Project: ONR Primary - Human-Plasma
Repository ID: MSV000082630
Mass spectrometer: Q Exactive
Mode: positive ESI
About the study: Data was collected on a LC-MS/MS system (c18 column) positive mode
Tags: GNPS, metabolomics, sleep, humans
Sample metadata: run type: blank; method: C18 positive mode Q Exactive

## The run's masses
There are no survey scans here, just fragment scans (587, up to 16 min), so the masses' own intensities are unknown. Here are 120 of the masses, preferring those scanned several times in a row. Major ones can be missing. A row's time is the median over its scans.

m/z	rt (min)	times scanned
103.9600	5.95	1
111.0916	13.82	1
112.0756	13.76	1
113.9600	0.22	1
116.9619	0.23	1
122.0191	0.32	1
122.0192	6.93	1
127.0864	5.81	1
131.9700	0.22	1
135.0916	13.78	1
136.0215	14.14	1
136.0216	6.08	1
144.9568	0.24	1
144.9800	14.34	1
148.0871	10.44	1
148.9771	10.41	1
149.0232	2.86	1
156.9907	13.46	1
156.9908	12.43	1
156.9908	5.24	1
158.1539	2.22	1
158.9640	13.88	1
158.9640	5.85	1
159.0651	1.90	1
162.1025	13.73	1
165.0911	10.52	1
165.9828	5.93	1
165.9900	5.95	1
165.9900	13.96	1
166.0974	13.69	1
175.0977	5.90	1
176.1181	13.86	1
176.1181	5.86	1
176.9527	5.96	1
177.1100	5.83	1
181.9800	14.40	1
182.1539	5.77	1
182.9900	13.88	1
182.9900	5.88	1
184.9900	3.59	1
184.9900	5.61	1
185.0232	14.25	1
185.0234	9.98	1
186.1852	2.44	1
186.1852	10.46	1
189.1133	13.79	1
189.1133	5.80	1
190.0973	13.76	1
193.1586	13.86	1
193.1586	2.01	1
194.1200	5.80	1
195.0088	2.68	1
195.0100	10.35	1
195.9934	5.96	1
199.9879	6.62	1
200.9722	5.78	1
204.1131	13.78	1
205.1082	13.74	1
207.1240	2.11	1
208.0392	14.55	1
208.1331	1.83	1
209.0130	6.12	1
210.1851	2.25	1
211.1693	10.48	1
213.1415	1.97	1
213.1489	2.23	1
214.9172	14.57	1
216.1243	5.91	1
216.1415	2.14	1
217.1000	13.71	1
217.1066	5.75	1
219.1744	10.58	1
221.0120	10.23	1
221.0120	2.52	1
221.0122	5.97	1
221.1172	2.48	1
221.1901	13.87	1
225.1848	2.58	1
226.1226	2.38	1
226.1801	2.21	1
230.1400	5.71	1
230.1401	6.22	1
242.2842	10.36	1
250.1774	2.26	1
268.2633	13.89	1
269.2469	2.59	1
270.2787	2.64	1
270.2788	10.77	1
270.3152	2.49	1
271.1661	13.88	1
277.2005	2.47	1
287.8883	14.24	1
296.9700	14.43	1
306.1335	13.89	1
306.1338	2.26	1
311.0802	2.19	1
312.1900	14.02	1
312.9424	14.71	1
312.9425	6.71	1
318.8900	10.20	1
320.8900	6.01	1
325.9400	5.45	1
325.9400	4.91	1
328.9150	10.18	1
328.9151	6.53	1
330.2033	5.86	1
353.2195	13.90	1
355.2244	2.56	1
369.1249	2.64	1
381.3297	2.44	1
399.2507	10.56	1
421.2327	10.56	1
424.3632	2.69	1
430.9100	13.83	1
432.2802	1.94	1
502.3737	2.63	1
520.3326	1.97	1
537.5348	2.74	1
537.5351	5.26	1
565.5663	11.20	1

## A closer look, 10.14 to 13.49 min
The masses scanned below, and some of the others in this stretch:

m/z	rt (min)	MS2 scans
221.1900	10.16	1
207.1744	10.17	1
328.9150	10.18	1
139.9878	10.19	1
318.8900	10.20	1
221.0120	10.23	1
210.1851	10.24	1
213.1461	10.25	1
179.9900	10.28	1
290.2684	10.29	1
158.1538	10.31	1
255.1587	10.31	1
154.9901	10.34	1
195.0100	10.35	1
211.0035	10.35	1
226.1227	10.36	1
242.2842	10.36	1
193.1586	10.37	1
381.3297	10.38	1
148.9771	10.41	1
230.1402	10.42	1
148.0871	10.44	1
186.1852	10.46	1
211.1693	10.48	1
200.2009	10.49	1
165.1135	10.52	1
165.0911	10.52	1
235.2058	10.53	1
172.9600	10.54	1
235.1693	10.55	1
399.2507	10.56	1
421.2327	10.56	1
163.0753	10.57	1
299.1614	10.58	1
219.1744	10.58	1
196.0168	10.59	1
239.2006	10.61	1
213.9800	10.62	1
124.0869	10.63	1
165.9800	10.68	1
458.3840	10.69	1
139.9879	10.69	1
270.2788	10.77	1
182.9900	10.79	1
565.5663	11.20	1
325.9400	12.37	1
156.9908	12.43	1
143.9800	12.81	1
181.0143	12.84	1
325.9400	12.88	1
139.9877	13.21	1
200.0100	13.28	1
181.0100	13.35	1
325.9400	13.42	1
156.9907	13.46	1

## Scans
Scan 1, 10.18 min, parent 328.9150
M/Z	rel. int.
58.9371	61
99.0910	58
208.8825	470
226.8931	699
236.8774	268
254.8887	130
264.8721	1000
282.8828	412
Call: Likely inorganic or metal-containing ion. Confidence 0.80.

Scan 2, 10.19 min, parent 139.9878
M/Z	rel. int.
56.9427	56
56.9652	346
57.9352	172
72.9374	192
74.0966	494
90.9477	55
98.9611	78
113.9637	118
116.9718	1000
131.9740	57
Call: Likely inorganic or metal-containing ion. Confidence 0.80.

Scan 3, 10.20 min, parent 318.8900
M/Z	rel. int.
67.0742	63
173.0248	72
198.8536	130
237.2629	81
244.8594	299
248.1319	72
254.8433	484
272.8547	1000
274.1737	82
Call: Likely inorganic or metal-containing ion. Confidence 0.80.

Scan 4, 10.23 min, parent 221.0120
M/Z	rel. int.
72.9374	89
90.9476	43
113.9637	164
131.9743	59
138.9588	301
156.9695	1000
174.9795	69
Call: Likely inorganic or metal-containing ion. Confidence 0.80.

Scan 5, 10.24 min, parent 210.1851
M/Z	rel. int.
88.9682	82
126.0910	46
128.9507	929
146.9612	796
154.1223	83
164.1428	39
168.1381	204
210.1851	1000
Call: Likely inorganic or metal-containing ion. Confidence 0.80.

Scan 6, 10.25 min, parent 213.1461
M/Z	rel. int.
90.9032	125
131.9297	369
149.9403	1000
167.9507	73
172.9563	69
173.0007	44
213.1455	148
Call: Likely inorganic or metal-containing ion. Confidence 0.80.

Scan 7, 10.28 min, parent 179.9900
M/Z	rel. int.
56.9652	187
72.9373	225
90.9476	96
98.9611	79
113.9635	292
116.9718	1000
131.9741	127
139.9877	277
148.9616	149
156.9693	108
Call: Likely inorganic or metal-containing ion. Confidence 0.80.

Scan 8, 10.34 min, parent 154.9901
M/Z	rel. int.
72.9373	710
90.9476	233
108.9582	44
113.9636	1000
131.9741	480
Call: Likely inorganic or metal-containing ion. Confidence 0.80.

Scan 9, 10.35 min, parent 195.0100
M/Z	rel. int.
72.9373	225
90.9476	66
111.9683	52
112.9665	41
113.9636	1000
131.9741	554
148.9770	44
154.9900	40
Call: Likely inorganic or metal-containing ion. Confidence 0.80.

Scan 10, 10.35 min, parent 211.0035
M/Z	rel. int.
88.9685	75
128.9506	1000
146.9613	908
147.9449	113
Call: Likely inorganic or metal-containing ion. Confidence 0.80.

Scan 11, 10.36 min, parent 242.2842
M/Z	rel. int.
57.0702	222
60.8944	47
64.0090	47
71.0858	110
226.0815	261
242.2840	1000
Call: Composition C16H36N+; not identified further.

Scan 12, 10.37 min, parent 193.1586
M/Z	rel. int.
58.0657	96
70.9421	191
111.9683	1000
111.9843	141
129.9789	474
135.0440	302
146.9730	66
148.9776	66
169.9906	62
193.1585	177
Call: Ion formula probably C13H21O+. Another ion of the same compound would help confirm this. Some main peaks are unassigned, so the spectrum may be mixed.

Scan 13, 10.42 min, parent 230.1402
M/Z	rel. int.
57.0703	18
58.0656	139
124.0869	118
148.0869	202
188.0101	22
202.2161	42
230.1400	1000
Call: Ion formula probably C12H16N5+. Confidence 0.56.
Assigned peaks: 230.1400 = precursor; 148.0869 = C8H10N3+ loss of C4H6N2; 124.0869 = C6H10N3+ loss of C6H6N2; 58.0656 = C3H8N+ loss of C9H8N4; 57.0703 = C4H9+ loss of C8H7N5

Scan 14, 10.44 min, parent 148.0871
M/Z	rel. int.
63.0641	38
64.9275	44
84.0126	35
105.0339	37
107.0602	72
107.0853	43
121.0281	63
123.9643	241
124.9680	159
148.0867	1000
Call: Ion formula probably C8H10N3+.

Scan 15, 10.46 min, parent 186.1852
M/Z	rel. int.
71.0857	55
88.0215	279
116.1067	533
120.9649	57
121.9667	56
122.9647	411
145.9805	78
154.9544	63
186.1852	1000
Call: Ion formula probably C11H24NO+.

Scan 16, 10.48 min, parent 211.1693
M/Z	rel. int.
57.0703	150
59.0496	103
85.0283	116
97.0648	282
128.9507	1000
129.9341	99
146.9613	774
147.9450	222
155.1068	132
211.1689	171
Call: Composition C13H23O2+; not identified further. This scan alone may not settle the call. Some main peaks are unassigned, so the spectrum may be mixed.

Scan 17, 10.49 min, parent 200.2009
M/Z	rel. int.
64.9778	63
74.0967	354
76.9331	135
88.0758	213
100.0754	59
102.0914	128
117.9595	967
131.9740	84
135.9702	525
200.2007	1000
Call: Likely formula C12H25NO ([M+H]+, ion C12H26NO+).

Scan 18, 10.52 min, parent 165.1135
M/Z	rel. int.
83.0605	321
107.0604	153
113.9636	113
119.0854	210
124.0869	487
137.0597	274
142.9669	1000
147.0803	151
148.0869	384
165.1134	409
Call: Ion formula probably C8H13N4+.

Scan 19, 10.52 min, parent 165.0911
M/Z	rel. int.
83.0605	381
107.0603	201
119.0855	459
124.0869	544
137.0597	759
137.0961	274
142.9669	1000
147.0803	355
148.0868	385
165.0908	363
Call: Likely formula C10H12O2 ([M+H]+, ion C10H13O2+).

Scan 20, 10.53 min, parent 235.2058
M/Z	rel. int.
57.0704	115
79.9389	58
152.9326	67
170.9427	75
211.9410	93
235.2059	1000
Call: Ion formula probably C16H27O+.

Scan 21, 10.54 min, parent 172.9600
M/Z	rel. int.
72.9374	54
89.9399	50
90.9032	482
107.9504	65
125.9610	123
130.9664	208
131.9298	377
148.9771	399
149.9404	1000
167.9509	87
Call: Likely inorganic or metal-containing ion. Confidence 0.80.

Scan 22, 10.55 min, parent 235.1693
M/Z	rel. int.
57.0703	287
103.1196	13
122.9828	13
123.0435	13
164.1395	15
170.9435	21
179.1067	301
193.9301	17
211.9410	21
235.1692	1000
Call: [M+H]+ of C15H22O2; a weak lead is 3,5-Ditert-butyl-4-hydroxybenzaldehyde, CC(C)(C)c1cc(C=O)cc(C(C)(C)C)c1O or something close to it. Confidence 0.58.
Assigned peaks: 235.1692 = precursor; 179.1067 = C11H15O2+ loss of C4H8; 123.0435 = C7H7O2+ loss of C8H16; 57.0703 = C4H9+ loss of C11H14O2
Structure candidates for C15H22O2 [M+H]+, most likely first: 0.48 3,5-Ditert-butyl-4-hydroxybenzaldehyde, CC(C)(C)c1cc(C=O)cc(C(C)(C)C)c1O; 0.06 3,5-Di-tert-butylsalicylaldehyde, CC(C)(C)c1cc(C=O)c(O)c(C(C)(C)C)c1; 0.46 none of these

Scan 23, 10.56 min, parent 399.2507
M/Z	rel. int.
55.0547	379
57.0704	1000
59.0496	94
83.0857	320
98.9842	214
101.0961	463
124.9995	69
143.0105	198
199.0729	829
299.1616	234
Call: [M+H]+ of C18H39O7P; best candidate, uncertain: Tri(butoxyethyl)phosphate, CCCCOCCOP(=O)(OCCOCCCC)OCCOCCCC. Confidence 0.51.
Assigned peaks: 299.1616 = C12H28O6P+ loss of C6H12O; 199.0729 = C6H16O5P+; 143.0105 = C2H8O5P+; 124.9995 = C2H6O4P+; 101.0961 = C6H13O+; 98.9842 = H4O4P+; 83.0857 = C6H11+; 59.0496 = C3H7O+; 57.0704 = C4H9+; 55.0547 = C4H7+
Structure candidates for C18H39O7P [M+H]+, most likely first: 0.51 Tri(butoxyethyl)phosphate, CCCCOCCOP(=O)(OCCOCCCC)OCCOCCCC; 0.49 none of these

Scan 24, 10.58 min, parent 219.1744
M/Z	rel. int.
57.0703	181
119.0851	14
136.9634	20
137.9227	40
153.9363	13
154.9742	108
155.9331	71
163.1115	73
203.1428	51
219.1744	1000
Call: Likely formula C15H22O ([M+H]+, ion C15H23O+). Confidence 0.85.
Assigned peaks: 219.1744 = precursor; 203.1428 = C14H19O+ loss of CH4; 163.1115 = C11H15O+ loss of C4H8; 119.0851 = C9H11+ loss of C6H12O; 57.0703 = C4H9+ loss of C11H14O
Structure candidates for C15H22O [M+H]+, most likely first: 0.22 3,5-Di-tert-butylbenzaldehyde, CC(C)(C)c1cc(C=O)cc(C(C)(C)C)c1; 0.10 C=C1C=C(C(C)(C)C)C(=O)C(C(C)(C)C)=C1; 0.68 none of these

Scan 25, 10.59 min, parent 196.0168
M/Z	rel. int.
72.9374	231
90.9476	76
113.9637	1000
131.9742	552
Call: Likely inorganic or metal-containing ion. Confidence 0.80.

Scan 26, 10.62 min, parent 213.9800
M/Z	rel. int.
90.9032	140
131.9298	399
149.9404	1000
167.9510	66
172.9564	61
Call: Likely inorganic or metal-containing ion. Confidence 0.80.

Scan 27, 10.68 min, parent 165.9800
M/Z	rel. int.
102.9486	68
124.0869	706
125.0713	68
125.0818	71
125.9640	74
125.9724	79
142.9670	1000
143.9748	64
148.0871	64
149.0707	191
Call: No formula scored well. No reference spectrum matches.

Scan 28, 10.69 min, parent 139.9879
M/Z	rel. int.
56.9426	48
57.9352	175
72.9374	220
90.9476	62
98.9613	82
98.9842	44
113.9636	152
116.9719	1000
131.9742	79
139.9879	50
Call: Likely inorganic or metal-containing ion. Confidence 0.80.

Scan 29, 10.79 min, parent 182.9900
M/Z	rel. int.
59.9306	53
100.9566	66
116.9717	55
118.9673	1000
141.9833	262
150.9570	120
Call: Likely inorganic or metal-containing ion. Confidence 0.80.

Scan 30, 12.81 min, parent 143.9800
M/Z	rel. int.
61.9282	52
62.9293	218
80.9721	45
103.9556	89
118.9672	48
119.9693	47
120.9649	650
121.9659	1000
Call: Likely inorganic or metal-containing ion. Confidence 0.80.

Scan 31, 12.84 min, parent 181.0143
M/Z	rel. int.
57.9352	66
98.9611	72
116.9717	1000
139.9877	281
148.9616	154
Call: Likely inorganic or metal-containing ion. Confidence 0.80.

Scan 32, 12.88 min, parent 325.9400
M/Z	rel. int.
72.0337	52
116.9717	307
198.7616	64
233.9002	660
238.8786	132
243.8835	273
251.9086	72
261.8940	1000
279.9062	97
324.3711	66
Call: Likely inorganic or metal-containing ion. Confidence 0.80.

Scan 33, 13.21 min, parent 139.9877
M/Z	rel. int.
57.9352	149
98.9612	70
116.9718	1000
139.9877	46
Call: Likely inorganic or metal-containing ion. Confidence 0.80.

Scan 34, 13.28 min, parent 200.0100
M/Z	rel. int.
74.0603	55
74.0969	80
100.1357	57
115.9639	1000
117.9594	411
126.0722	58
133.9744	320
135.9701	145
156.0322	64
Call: Likely inorganic or metal-containing ion. Confidence 0.80.

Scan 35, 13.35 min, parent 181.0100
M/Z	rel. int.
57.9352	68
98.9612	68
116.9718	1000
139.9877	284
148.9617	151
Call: Likely inorganic or metal-containing ion. Confidence 0.80.

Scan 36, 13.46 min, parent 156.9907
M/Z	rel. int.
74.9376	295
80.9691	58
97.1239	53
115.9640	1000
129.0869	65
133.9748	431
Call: Likely inorganic or metal-containing ion. Confidence 0.80.

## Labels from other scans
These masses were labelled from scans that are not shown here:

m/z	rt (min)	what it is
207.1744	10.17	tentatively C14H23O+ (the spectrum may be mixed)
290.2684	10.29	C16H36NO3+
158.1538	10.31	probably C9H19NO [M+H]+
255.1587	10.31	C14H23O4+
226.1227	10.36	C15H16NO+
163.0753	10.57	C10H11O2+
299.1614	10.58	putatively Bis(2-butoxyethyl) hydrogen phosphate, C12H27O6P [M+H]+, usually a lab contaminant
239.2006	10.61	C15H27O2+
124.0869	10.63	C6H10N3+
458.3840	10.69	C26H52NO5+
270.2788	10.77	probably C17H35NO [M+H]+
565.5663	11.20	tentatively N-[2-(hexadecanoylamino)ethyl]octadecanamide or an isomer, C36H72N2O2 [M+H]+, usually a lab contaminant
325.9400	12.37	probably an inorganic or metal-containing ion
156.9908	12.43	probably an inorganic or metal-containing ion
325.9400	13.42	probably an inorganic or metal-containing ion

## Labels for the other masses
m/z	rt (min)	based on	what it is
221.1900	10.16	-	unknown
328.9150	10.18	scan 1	probably an inorganic or metal-containing ion
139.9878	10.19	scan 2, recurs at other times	probably an inorganic or metal-containing ion (perhaps background, or a peak's tail)
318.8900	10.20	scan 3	probably an inorganic or metal-containing ion
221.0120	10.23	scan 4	probably an inorganic or metal-containing ion
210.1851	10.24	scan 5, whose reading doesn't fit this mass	unknown
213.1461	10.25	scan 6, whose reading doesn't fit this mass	unknown
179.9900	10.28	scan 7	probably an inorganic or metal-containing ion
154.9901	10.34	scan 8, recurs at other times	probably an inorganic or metal-containing ion (perhaps background, or a peak's tail)
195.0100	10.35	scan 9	probably an inorganic or metal-containing ion
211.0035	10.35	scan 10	probably an inorganic or metal-containing ion
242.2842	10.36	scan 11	probably C16H36N+
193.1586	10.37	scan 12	tentatively C13H21O+ (the spectrum may be mixed)
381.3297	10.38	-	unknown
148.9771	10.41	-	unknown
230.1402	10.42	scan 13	tentatively C12H16N5+
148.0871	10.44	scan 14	tentatively C8H10N3+
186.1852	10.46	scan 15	tentatively C11H24NO+
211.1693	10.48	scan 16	probably C13H23O2+ (the spectrum may be mixed)
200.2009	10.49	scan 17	probably C12H25NO [M+H]+
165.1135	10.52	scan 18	tentatively C8H13N4+
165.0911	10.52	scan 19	probably C10H12O2 [M+H]+
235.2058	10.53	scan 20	tentatively C16H27O+
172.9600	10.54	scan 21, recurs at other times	probably an inorganic or metal-containing ion (perhaps background, or a peak's tail)
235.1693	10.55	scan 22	tentatively 3,5-Ditert-butyl-4-hydroxybenzaldehyde or an isomer, C15H22O2 [M+H]+, usually a lab contaminant
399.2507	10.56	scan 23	tentatively Tri(butoxyethyl)phosphate, C18H39O7P [M+H]+, usually a lab contaminant
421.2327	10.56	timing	probably [M+Na]+ of the molecule that gives 399.2507 (tentatively Tri(butoxyethyl)phosphate), usually a lab contaminant
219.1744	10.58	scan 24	probably C15H22O [M+H]+
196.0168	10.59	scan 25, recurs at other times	probably an inorganic or metal-containing ion (perhaps background, or a peak's tail)
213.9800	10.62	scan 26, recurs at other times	probably an inorganic or metal-containing ion (perhaps background, or a peak's tail)
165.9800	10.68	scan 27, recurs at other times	unknown (perhaps background, or a peak's tail)
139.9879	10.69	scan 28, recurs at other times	probably an inorganic or metal-containing ion (perhaps background, or a peak's tail)
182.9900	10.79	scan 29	probably an inorganic or metal-containing ion
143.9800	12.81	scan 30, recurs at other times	probably an inorganic or metal-containing ion (perhaps background, or a peak's tail)
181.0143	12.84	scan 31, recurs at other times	probably an inorganic or metal-containing ion (perhaps background, or a peak's tail)
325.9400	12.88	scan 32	probably an inorganic or metal-containing ion
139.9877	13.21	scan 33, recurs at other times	probably an inorganic or metal-containing ion (perhaps background, or a peak's tail)
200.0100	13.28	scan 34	probably an inorganic or metal-containing ion
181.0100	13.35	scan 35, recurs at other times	probably an inorganic or metal-containing ion (perhaps background, or a peak's tail)
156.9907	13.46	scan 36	probably an inorganic or metal-containing ion

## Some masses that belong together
- At 10.56 min, 2 masses probably come from one molecule, tentatively Tri(butoxyethyl)phosphate (C18H39O7P), usually a lab contaminant: 399.2507 [M+H]+ and 421.2327 [M+Na]+.